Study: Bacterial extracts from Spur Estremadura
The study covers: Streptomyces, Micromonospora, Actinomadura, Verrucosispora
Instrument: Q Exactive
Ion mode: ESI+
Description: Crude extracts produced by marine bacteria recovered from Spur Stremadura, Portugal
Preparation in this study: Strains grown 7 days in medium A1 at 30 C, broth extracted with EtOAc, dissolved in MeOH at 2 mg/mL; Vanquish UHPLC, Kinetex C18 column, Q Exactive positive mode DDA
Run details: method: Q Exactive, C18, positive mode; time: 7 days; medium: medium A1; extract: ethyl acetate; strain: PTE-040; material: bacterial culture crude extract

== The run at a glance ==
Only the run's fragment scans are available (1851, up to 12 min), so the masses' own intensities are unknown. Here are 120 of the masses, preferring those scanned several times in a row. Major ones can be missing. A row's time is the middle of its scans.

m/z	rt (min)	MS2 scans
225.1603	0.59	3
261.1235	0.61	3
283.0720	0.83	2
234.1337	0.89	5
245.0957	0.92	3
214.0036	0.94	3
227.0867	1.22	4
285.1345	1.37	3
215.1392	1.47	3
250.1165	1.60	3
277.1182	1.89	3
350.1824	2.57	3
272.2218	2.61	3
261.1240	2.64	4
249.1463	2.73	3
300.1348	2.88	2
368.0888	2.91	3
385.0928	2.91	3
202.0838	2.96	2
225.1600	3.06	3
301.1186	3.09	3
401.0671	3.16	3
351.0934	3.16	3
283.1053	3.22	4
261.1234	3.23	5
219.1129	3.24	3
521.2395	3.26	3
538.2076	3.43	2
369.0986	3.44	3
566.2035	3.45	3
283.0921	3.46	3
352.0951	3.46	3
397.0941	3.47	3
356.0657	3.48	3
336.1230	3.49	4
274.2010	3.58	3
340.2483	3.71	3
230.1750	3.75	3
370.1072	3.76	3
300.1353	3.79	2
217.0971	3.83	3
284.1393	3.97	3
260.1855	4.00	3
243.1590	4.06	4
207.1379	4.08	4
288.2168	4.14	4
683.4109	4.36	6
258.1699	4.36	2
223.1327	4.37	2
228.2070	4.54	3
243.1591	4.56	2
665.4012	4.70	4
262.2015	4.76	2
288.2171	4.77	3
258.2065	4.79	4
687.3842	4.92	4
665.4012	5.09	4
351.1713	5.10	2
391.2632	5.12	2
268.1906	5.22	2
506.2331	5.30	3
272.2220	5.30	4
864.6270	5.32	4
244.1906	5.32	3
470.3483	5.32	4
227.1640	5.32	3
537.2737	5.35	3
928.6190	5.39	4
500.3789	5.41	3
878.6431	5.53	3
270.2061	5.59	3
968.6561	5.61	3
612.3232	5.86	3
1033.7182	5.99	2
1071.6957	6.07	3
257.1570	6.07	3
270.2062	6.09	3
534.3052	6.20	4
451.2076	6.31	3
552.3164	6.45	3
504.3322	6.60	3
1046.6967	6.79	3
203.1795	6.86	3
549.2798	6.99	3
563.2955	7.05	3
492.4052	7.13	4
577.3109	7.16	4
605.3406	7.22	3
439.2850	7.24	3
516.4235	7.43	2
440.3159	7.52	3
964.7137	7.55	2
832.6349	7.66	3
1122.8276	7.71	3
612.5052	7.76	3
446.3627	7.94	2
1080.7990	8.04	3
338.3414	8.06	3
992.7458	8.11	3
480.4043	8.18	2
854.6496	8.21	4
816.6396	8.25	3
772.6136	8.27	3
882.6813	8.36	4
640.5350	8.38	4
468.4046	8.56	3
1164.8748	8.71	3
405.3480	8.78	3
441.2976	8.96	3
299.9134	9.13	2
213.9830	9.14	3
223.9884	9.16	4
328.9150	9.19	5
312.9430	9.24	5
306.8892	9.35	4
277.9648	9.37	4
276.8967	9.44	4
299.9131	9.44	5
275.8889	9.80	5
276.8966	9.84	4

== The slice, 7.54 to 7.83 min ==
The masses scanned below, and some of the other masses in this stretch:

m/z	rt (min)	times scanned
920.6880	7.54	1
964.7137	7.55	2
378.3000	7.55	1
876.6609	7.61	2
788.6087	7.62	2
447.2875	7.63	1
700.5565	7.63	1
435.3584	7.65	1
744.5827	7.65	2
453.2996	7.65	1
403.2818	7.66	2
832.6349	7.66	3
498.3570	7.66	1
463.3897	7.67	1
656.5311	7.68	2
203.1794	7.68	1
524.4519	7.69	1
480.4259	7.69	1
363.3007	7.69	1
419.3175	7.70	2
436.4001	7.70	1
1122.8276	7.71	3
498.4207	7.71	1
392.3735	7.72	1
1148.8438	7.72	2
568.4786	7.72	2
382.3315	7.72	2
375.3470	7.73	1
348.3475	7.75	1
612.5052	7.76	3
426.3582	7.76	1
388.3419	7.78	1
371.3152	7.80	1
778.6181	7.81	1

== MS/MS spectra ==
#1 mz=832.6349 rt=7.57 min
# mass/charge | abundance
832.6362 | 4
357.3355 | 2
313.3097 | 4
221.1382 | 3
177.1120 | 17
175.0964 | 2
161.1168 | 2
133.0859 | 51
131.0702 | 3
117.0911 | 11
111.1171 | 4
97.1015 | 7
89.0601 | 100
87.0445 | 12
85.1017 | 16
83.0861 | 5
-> Ion C42H90NO14+, likely [M+NH4]+ of C42H86O14; structure open. Confidence 0.96. Class: Organooxygen compounds.
Peaks:
83.0861: C6H11+
85.1017: C6H13+
87.0445: C4H7O2+
89.0601: C4H9O2+
97.1015: C7H13+
117.0911: C6H13O2+
133.0859: C6H13O3+
177.1120: C8H17O4+
313.3097: C20H41O2+
832.6362: C42H90NO14+ (precursor)

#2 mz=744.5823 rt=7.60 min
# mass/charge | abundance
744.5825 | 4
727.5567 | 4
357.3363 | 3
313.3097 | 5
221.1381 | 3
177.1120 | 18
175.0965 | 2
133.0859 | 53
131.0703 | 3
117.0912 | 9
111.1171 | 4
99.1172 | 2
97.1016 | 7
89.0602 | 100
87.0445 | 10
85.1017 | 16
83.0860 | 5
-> [M+NH4]+ of C38H78O12; a weak lead is CCCCCCCCCCCCCCCCOCCOCCOCCOCCOCCOCCOCCOCCOCCOCCOCCO or something close to it. Confidence 0.63. Class: Organooxygen compounds.
Peaks:
83.0860: C6H11+
85.1017: C6H13+
87.0445: C4H7O2+
89.0602: C4H9O2+
97.1016: C7H13+
117.0912: C6H13O2+
133.0859: C6H13O3+
177.1120: C8H17O4+
313.3097: C20H41O2+
744.5825: C38H82NO12+ (precursor)

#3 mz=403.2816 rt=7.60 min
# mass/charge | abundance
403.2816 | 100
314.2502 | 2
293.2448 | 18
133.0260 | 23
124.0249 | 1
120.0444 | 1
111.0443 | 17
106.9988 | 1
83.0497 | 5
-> Ion C23H40NaO4+, likely [M+Na]+ of C23H40O4; structure open. Confidence 0.98.
Peaks:
83.0497: C5H7O+
111.0443: C6H7O2+
133.0260: C6H6NaO2+
293.2448: C17H34NaO2+
403.2816: C23H40NaO4+ (precursor)
Structure candidates for C23H40O4 [M+Na]+, most likely first:
CCCCCCCCCCCCCCCCC(=O)OCc1ccc(CO)o1 (in silico): 15%
none of these: 85%

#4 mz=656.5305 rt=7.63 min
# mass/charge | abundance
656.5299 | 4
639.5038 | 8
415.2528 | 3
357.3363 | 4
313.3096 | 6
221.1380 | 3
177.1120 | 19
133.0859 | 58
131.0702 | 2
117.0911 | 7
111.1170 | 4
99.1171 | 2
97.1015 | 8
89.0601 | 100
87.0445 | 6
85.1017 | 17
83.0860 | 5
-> [M+NH4]+ of C34H70O10; a weak lead is CCCCCCCCCCCCCCCCOCCOCCOCCOCCOCCOCCOCCOCCOCCO or something close to it. Confidence 0.67. Class: Organooxygen compounds.
Peaks:
83.0860: C6H11+
85.1017: C6H13+
87.0445: C4H7O2+
97.1015: C7H13+
111.1170: C8H15+
117.0911: C6H13O2+
313.3096: C20H41O2+
639.5038: C34H71O10+
656.5299: C34H74NO10+ (precursor)

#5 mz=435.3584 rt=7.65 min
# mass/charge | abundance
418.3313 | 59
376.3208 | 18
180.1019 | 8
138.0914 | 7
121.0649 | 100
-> Ion C26H47N2O3+, likely [M+NH4]+ of C26H43NO3; structure open. Confidence 0.81.
Peaks:
121.0649: C8H9O+
138.0914: C8H12NO+
180.1019: C10H14NO2+
376.3208: C24H42NO2+
418.3313: C26H44NO3+

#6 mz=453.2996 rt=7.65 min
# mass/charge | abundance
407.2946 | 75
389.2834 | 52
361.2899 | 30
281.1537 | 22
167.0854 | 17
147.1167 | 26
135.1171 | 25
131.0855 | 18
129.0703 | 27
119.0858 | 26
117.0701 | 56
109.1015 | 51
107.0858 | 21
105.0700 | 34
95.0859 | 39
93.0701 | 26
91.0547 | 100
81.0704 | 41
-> Composition C29H41O4+; not identified further. Confidence 0.92.
Peaks:
81.0704: C6H9+
91.0547: C7H7+
93.0701: C7H9+
95.0859: C7H11+
105.0700: C8H9+
107.0858: C8H11+
109.1015: C8H13+
117.0701: C9H9+
119.0858: C9H11+
129.0703: C10H9+
131.0855: C10H11+
135.1171: C10H15+
147.1167: C11H15+
167.0854: C13H11+
281.1537: C19H21O2+
361.2899: C27H37+
389.2834: C28H37O+
407.2946: C28H39O2+

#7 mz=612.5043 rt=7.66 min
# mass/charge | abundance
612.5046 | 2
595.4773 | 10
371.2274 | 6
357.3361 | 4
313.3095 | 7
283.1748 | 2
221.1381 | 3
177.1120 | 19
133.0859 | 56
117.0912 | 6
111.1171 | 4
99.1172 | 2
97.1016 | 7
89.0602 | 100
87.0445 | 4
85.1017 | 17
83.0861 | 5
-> [M+NH4]+ of C32H66O9; a weak lead is CCCCCCCCCCCCCCCCOCCOCCOCCOCCOCCOCCOCCOCCO or something close to it. Confidence 0.54. Class: Organooxygen compounds.
Peaks:
83.0861: C6H11+
85.1017: C6H13+
87.0445: C4H7O2+
97.1016: C7H13+
111.1171: C8H15+
117.0912: C6H13O2+
313.3095: C20H41O2+
371.2274: C16H35O9+
595.4773: C32H67O9+
612.5046: C32H70NO9+ (precursor)

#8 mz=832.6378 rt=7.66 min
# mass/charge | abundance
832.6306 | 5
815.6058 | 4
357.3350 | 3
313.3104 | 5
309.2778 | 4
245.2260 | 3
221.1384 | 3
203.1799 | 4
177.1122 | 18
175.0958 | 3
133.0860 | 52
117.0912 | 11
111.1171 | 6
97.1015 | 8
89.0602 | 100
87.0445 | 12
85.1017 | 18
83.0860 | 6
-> Ion C42H90NO14+, likely [M+NH4]+ of C42H86O14; structure open. Confidence 0.95. Class: Organooxygen compounds.
Peaks:
83.0860: C6H11+
85.1017: C6H13+
87.0445: C4H7O2+
89.0602: C4H9O2+
97.1015: C7H13+
111.1171: C8H15+
117.0912: C6H13O2+
133.0860: C6H13O3+
177.1122: C8H17O4+
203.1799: C15H23+
313.3104: C20H41O2+
832.6306: C42H90NO14+ (precursor)

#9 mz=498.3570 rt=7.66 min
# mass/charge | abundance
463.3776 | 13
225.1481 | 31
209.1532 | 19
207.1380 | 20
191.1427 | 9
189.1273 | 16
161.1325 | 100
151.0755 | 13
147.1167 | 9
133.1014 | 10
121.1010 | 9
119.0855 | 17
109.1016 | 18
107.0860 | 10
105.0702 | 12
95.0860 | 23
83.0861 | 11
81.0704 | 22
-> Ranked ion formulas (unconfirmed): C31H48NO4+ 0.77. If C31H48NO4+: peaks explained: 225.1481 C13H21O3+, 209.1532 C13H21O2+, 207.1380 C13H19O2+, 191.1427 C13H19O+, 189.1273 C13H17O+, 161.1325 C12H17+, 151.0755 C9H11O2+, 147.1167 C11H15+, 133.1014 C10H13+, 121.1010 C9H13+, 119.0855 C9H11+, 109.1016 C8H13+, 107.0860 C8H11+, 105.0702 C8H9+, 95.0860 C7H11+, 83.0861 C6H11+, 81.0704 C6H9+.

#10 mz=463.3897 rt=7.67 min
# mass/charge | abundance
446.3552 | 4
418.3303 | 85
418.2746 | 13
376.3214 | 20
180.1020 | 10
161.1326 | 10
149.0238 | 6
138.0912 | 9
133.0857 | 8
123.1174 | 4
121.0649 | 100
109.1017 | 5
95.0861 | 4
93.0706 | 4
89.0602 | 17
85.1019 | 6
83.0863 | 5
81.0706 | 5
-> Tentative composition C28H51N2O3+. Confidence 0.77.
Peaks:
81.0706: C6H9+
83.0863: C6H11+
85.1019: C6H13+
93.0706: C7H9+
95.0861: C7H11+
109.1017: C8H13+
121.0649: C8H9O+
138.0912: C8H12NO+
149.0238: C8H5O3+
161.1326: C12H17+
180.1020: C10H14NO2+
376.3214: C24H42NO2+
418.3303: C26H44NO3+

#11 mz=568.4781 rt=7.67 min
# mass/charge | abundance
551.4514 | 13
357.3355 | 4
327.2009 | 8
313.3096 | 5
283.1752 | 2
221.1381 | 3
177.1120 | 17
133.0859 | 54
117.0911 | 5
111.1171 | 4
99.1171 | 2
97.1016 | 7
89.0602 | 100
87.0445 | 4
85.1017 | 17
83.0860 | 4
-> [M+NH4]+ of C30H62O8; a weak lead is CCCCCCCCCCCCCCCCOCCOCCOCCOCCOCCOCCOCCO or something close to it. Confidence 0.70. Class: Organooxygen compounds.
Peaks:
83.0860: C6H11+
85.1017: C6H13+
97.1016: C7H13+
111.1171: C8H15+
117.0911: C6H13O2+
327.2009: C14H31O8+
551.4514: C30H63O8+

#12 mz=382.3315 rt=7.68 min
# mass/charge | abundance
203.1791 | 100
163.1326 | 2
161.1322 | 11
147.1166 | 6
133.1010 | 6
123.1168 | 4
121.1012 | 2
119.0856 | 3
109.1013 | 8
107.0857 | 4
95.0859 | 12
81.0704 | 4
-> Ion C23H44NO3+, likely [M+NH4]+ of C23H40O3; structure open. Confidence 0.97. Class: Prenol lipids.
Peaks:
81.0704: C6H9+
95.0859: C7H11+
109.1013: C8H13+
133.1010: C10H13+
147.1166: C11H15+
161.1322: C12H17+
203.1791: C15H23+

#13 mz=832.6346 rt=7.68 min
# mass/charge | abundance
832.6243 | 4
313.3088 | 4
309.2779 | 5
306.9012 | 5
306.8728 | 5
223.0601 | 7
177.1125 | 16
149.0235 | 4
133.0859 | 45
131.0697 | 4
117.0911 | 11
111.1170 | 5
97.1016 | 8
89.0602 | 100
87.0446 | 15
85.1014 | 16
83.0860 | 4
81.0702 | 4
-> Ion C42H90NO14+, likely [M+NH4]+ of C42H86O14; structure open. Confidence 0.93. Class: Organooxygen compounds.
Peaks:
83.0860: C6H11+
85.1014: C6H13+
87.0446: C4H7O2+
89.0602: C4H9O2+
97.1016: C7H13+
111.1170: C8H15+
117.0911: C6H13O2+
133.0859: C6H13O3+
149.0235: C8H5O3+
177.1125: C8H17O4+
223.0601: C11H11O5+
309.2779: C20H37O2+

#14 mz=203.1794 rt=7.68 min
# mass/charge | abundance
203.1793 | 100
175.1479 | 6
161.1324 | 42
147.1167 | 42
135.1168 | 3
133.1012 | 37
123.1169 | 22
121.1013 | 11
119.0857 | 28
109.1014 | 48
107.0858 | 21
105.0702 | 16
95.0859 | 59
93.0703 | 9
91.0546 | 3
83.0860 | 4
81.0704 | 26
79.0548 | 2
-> Composition C15H23+; not identified further. Confidence 1.00.
Peaks:
79.0548: C6H7+
81.0704: C6H9+
83.0860: C6H11+
91.0546: C7H7+
93.0703: C7H9+
95.0859: C7H11+
105.0702: C8H9+
107.0858: C8H11+
109.1014: C8H13+
119.0857: C9H11+
121.1013: C9H13+
123.1169: C9H15+
133.1012: C10H13+
135.1168: C10H15+
147.1167: C11H15+
161.1324: C12H17+
175.1479: C13H19+
203.1793: C15H23+ (precursor)

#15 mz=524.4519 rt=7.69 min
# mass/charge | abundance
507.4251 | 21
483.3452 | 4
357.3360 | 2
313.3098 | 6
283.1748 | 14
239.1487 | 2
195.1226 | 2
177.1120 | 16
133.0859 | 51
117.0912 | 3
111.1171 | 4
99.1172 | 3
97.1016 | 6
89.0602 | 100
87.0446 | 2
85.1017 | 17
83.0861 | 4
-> [M+NH4]+ of C28H58O7; a weak lead is CCCCCCCCCCCCCCCCOCCOCCOCCOCCOCCOCCO or something close to it. Confidence 0.57. Class: Organooxygen compounds.
Peaks:
83.0861: C6H11+
85.1017: C6H13+
97.1016: C7H13+
283.1748: C12H27O7+
507.4251: C28H59O7+

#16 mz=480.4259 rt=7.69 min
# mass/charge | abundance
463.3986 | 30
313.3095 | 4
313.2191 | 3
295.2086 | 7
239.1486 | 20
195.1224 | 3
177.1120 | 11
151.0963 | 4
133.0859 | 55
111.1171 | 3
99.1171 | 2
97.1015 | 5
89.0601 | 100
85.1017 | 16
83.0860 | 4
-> [M+NH4]+ of C26H54O6; a weak lead is 2-[2-[2-[2-(2-hexadecoxyethoxy)ethoxy]ethoxy]ethoxy]ethanol, CCCCCCCCCCCCCCCCOCCOCCOCCOCCOCCO or something close to it. Confidence 0.69. Class: Organooxygen compounds.
Peaks:
85.1017: C6H13+
97.1015: C7H13+
239.1486: C10H23O6+
463.3986: C26H55O6+

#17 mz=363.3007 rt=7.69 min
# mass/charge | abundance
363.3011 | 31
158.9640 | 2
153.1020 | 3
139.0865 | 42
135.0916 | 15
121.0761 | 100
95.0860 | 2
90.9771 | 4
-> Ion C22H39N2O2+, likely [M+H]+ of C22H38N2O2; structure open. Confidence 0.73.
Peaks:
121.0761: C7H9N2+
135.0916: C8H11N2+
139.0865: C7H11N2O+
363.3011: C22H39N2O2+ (precursor)

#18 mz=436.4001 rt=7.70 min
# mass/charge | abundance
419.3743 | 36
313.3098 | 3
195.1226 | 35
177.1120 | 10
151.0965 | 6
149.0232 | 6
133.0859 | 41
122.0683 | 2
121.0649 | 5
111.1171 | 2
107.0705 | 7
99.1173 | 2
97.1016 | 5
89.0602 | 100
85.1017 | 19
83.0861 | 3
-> [M+NH4]+ of C24H50O5; probably 2-[2-[2-(2-hexadecoxyethoxy)ethoxy]ethoxy]ethanol, CCCCCCCCCCCCCCCCOCCOCCOCCOCCO or a near isomer. Confidence 0.73. Class: Organooxygen compounds.
Peaks:
85.1017: C6H13+
97.1016: C7H13+
107.0705: C4H11O3+
121.0649: C8H9O+
151.0965: C6H15O4+
195.1226: C8H19O5+
419.3743: C24H51O5+

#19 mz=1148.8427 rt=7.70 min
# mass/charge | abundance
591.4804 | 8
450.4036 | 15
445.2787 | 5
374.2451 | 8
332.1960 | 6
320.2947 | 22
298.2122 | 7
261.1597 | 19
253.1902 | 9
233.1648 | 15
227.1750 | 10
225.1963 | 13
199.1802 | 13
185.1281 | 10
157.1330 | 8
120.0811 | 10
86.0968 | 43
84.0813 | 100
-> By mass alone: 120.0811 C8H10N+, 86.0968 C5H12N+, 84.0813 C5H10N+.

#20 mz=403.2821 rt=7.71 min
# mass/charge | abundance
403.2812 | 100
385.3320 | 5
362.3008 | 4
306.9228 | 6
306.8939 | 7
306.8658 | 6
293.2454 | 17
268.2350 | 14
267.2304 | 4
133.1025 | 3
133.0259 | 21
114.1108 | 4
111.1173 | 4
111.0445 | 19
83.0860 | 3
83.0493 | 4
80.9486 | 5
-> Ion C23H40NaO4+, likely [M+Na]+ of C23H40O4; structure open. Confidence 0.91. Class: Fatty Acyls. A better scan would help confirm this.
Peaks:
83.0493: C5H7O+
83.0860: C6H11+
111.0445: C6H7O2+
111.1173: C8H15+
133.0259: C6H6NaO2+
293.2454: C17H34NaO2+
403.2812: C23H40NaO4+ (precursor)
Structure candidates for C23H40O4 [M+Na]+, most likely first:
CCCCCCCCCCCCCCCCC(=O)OCc1ccc(CO)o1 (in silico): 14%
none of these: 86%

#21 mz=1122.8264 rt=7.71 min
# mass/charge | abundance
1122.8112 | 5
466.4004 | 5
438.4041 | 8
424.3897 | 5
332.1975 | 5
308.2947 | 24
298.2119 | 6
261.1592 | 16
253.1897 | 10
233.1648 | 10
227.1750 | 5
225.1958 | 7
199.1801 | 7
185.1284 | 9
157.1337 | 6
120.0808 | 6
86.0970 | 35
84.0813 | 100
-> By mass alone: 157.1337 C8H17N2O+, 120.0808 C8H10N+, 86.0970 C5H12N+, 84.0813 C5H10N+.

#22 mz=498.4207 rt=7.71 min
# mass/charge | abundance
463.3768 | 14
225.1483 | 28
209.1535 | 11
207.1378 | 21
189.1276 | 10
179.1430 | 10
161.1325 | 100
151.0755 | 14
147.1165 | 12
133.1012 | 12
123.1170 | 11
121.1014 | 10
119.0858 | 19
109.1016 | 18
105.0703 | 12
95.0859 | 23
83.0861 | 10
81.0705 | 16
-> By mass alone: 161.1325 C12H17+, 151.0755 C9H11O2+, 147.1165 C11H15+, 133.1012 C10H13+, 123.1170 C9H15+, 121.1014 C9H13+, 119.0858 C9H11+, 109.1016 C8H13+, 105.0703 C8H9+, 95.0859 C7H11+.

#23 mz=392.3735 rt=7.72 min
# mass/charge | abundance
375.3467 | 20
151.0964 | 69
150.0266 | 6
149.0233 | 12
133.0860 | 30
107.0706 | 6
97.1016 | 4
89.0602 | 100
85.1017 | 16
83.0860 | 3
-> [M+NH4]+ of C22H46O4; probably 2-[2-(2-hexadecoxyethoxy)ethoxy]ethanol, CCCCCCCCCCCCCCCCOCCOCCOCCO or a near isomer. Confidence 0.71. Class: Organooxygen compounds.
Peaks:
85.1017: C6H13+
107.0706: C4H11O3+
151.0964: C6H15O4+
375.3467: C22H47O4+

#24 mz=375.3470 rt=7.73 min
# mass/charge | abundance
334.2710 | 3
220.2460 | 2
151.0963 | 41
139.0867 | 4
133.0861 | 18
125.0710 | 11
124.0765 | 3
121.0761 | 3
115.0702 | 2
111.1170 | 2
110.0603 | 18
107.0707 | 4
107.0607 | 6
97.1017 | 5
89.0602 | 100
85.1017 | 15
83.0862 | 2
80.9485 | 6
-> Comes out with scan 23, and together they fit one molecule, C22H46O4, as [M+NH4]+ there and [M+H]+ here. [M+H]+ of C22H46O4; a weak lead is 2-[2-(2-hexadecoxyethoxy)ethoxy]ethanol, CCCCCCCCCCCCCCCCOCCOCCOCCO or something close to it. Confidence 0.69. Class: Organooxygen compounds.
Peaks:
85.1017: C6H13+
97.1017: C7H13+
107.0707: C4H11O3+
151.0963: C6H15O4+

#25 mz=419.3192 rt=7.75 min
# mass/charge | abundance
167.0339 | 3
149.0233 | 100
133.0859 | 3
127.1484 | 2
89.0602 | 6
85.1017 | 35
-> By mass alone: 89.0602 C4H9O2+, 85.1017 C6H13+. Ranked ion formulas (unconfirmed): C23H47O4S+ 0.57. If right, neutral C23H46O4S, [M+H]+.

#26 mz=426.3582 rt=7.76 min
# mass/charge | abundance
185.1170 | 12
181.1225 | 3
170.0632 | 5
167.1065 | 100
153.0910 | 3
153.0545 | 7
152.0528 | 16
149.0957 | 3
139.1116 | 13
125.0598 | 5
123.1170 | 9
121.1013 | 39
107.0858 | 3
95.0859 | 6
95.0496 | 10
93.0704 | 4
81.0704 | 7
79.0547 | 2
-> Composition C25H48NO4+; not identified further. Confidence 0.97.
Peaks:
81.0704: C6H9+
93.0704: C7H9+
95.0496: C6H7O+
95.0859: C7H11+
121.1013: C9H13+
123.1170: C9H15+
125.0598: C7H9O2+
139.1116: C9H15O+
167.1065: C10H15O2+
185.1170: C10H17O3+

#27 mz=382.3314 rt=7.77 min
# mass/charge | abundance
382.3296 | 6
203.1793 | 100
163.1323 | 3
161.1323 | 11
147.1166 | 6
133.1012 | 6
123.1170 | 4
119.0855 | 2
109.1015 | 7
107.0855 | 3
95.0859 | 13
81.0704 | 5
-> Ion C23H44NO3+, likely [M+NH4]+ of C23H40O3; structure open. Confidence 0.97. Class: Prenol lipids.
Peaks:
81.0704: C6H9+
95.0859: C7H11+
109.1015: C8H13+
133.1012: C10H13+
147.1166: C11H15+
161.1323: C12H17+
203.1793: C15H23+
382.3296: C23H44NO3+ (precursor)

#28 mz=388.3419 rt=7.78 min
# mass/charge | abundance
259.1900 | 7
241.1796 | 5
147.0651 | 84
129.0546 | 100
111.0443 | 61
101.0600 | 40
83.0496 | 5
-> Composition C22H46NO4+; not identified further. Confidence 1.00.
Peaks:
83.0496: C5H7O+
101.0600: C5H9O2+
111.0443: C6H7O2+
129.0546: C6H9O3+
147.0651: C6H11O4+
259.1900: C14H27O4+

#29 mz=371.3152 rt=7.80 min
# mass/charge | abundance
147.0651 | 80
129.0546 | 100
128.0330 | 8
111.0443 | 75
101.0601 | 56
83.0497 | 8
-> C22H42O4, seen as [M+H]+. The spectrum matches Di(2-ethylhexyl) adipate, CCCCC(CC)COC(=O)CCCCC(=O)OCC(CC)CCCC (MSI level 2). Regioisomers cannot be ruled out by MS2.
Peaks:
83.0497: C5H7O+
101.0601: C5H9O2+
111.0443: C6H7O2+
129.0546: C6H9O3+
147.0651: C6H11O4+

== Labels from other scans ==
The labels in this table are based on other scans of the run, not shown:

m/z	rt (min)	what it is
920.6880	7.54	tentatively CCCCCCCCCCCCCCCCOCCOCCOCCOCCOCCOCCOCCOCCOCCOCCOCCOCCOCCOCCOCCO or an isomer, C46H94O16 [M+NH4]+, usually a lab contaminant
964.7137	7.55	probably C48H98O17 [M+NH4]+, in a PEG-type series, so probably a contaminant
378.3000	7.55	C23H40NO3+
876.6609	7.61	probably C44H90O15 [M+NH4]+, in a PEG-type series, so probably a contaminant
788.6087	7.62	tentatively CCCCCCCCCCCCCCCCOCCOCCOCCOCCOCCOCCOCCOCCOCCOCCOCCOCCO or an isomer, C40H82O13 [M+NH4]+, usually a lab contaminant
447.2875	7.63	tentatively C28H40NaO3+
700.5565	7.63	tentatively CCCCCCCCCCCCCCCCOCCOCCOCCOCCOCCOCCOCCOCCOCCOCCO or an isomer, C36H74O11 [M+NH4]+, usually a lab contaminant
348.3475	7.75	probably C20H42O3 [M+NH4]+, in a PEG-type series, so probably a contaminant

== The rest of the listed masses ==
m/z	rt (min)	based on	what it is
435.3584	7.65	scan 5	probably C26H43NO3 [M+NH4]+
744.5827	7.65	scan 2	tentatively CCCCCCCCCCCCCCCCOCCOCCOCCOCCOCCOCCOCCOCCOCCOCCOCCO or an isomer, C38H78O12 [M+NH4]+, usually a lab contaminant
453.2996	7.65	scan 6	C29H41O4+
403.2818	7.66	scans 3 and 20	probably C23H40O4 [M+Na]+
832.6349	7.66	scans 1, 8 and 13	probably C42H86O14 [M+NH4]+, in a PEG-type series, so probably a contaminant
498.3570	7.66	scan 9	no label
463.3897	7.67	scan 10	tentatively C28H51N2O3+
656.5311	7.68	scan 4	tentatively CCCCCCCCCCCCCCCCOCCOCCOCCOCCOCCOCCOCCOCCOCCO or an isomer, C34H70O10 [M+NH4]+, usually a lab contaminant
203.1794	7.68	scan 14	C15H23+
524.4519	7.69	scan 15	tentatively CCCCCCCCCCCCCCCCOCCOCCOCCOCCOCCOCCO or an isomer, C28H58O7 [M+NH4]+, usually a lab contaminant
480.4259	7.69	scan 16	tentatively 2-[2-[2-[2-(2-hexadecoxyethoxy)ethoxy]ethoxy]ethoxy]ethanol or an isomer, C26H54O6 [M+NH4]+, usually a lab contaminant
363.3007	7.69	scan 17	probably C22H38N2O2 [M+H]+
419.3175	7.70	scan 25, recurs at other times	no label (perhaps background, or a peak's tail)
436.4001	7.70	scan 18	likely 2-[2-[2-(2-hexadecoxyethoxy)ethoxy]ethoxy]ethanol or an isomer, C24H50O5 [M+NH4]+, usually a lab contaminant
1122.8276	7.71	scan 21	no label
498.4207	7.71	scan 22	no label
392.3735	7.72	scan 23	likely 2-[2-(2-hexadecoxyethoxy)ethoxy]ethanol or an isomer, C22H46O4 [M+NH4]+, usually a lab contaminant
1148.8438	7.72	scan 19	no label
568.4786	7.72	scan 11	tentatively CCCCCCCCCCCCCCCCOCCOCCOCCOCCOCCOCCOCCO or an isomer, C30H62O8 [M+NH4]+, usually a lab contaminant
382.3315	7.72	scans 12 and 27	probably C23H40O3 [M+NH4]+
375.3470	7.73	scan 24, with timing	probably [M+H]+ of the molecule that gives 392.3735 (likely 2-[2-(2-hexadecoxyethoxy)ethoxy]ethanol or an isomer), usually a lab contaminant
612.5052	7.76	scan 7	tentatively CCCCCCCCCCCCCCCCOCCOCCOCCOCCOCCOCCOCCOCCO or an isomer, C32H66O9 [M+NH4]+, usually a lab contaminant
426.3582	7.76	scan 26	C25H48NO4+
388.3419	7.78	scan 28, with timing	probably [M+NH4]+ of the molecule that gives 371.3152 (putatively Di(2-ethylhexyl) adipate), usually a lab contaminant
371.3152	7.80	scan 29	putatively Di(2-ethylhexyl) adipate, C22H42O4 [M+H]+, usually a lab contaminant
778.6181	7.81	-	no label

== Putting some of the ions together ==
- At 7.72 min, 2 masses probably come from one molecule, likely 2-[2-(2-hexadecoxyethoxy)ethoxy]ethanol or an isomer (C22H46O4), usually a lab contaminant: 392.3735 [M+NH4]+ and 375.3470 [M+H]+.
- At 7.80 min, 2 masses probably come from one molecule, putatively Di(2-ethylhexyl) adipate (C22H42O4), usually a lab contaminant: 371.3152 [M+H]+ and 388.3419 [M+NH4]+.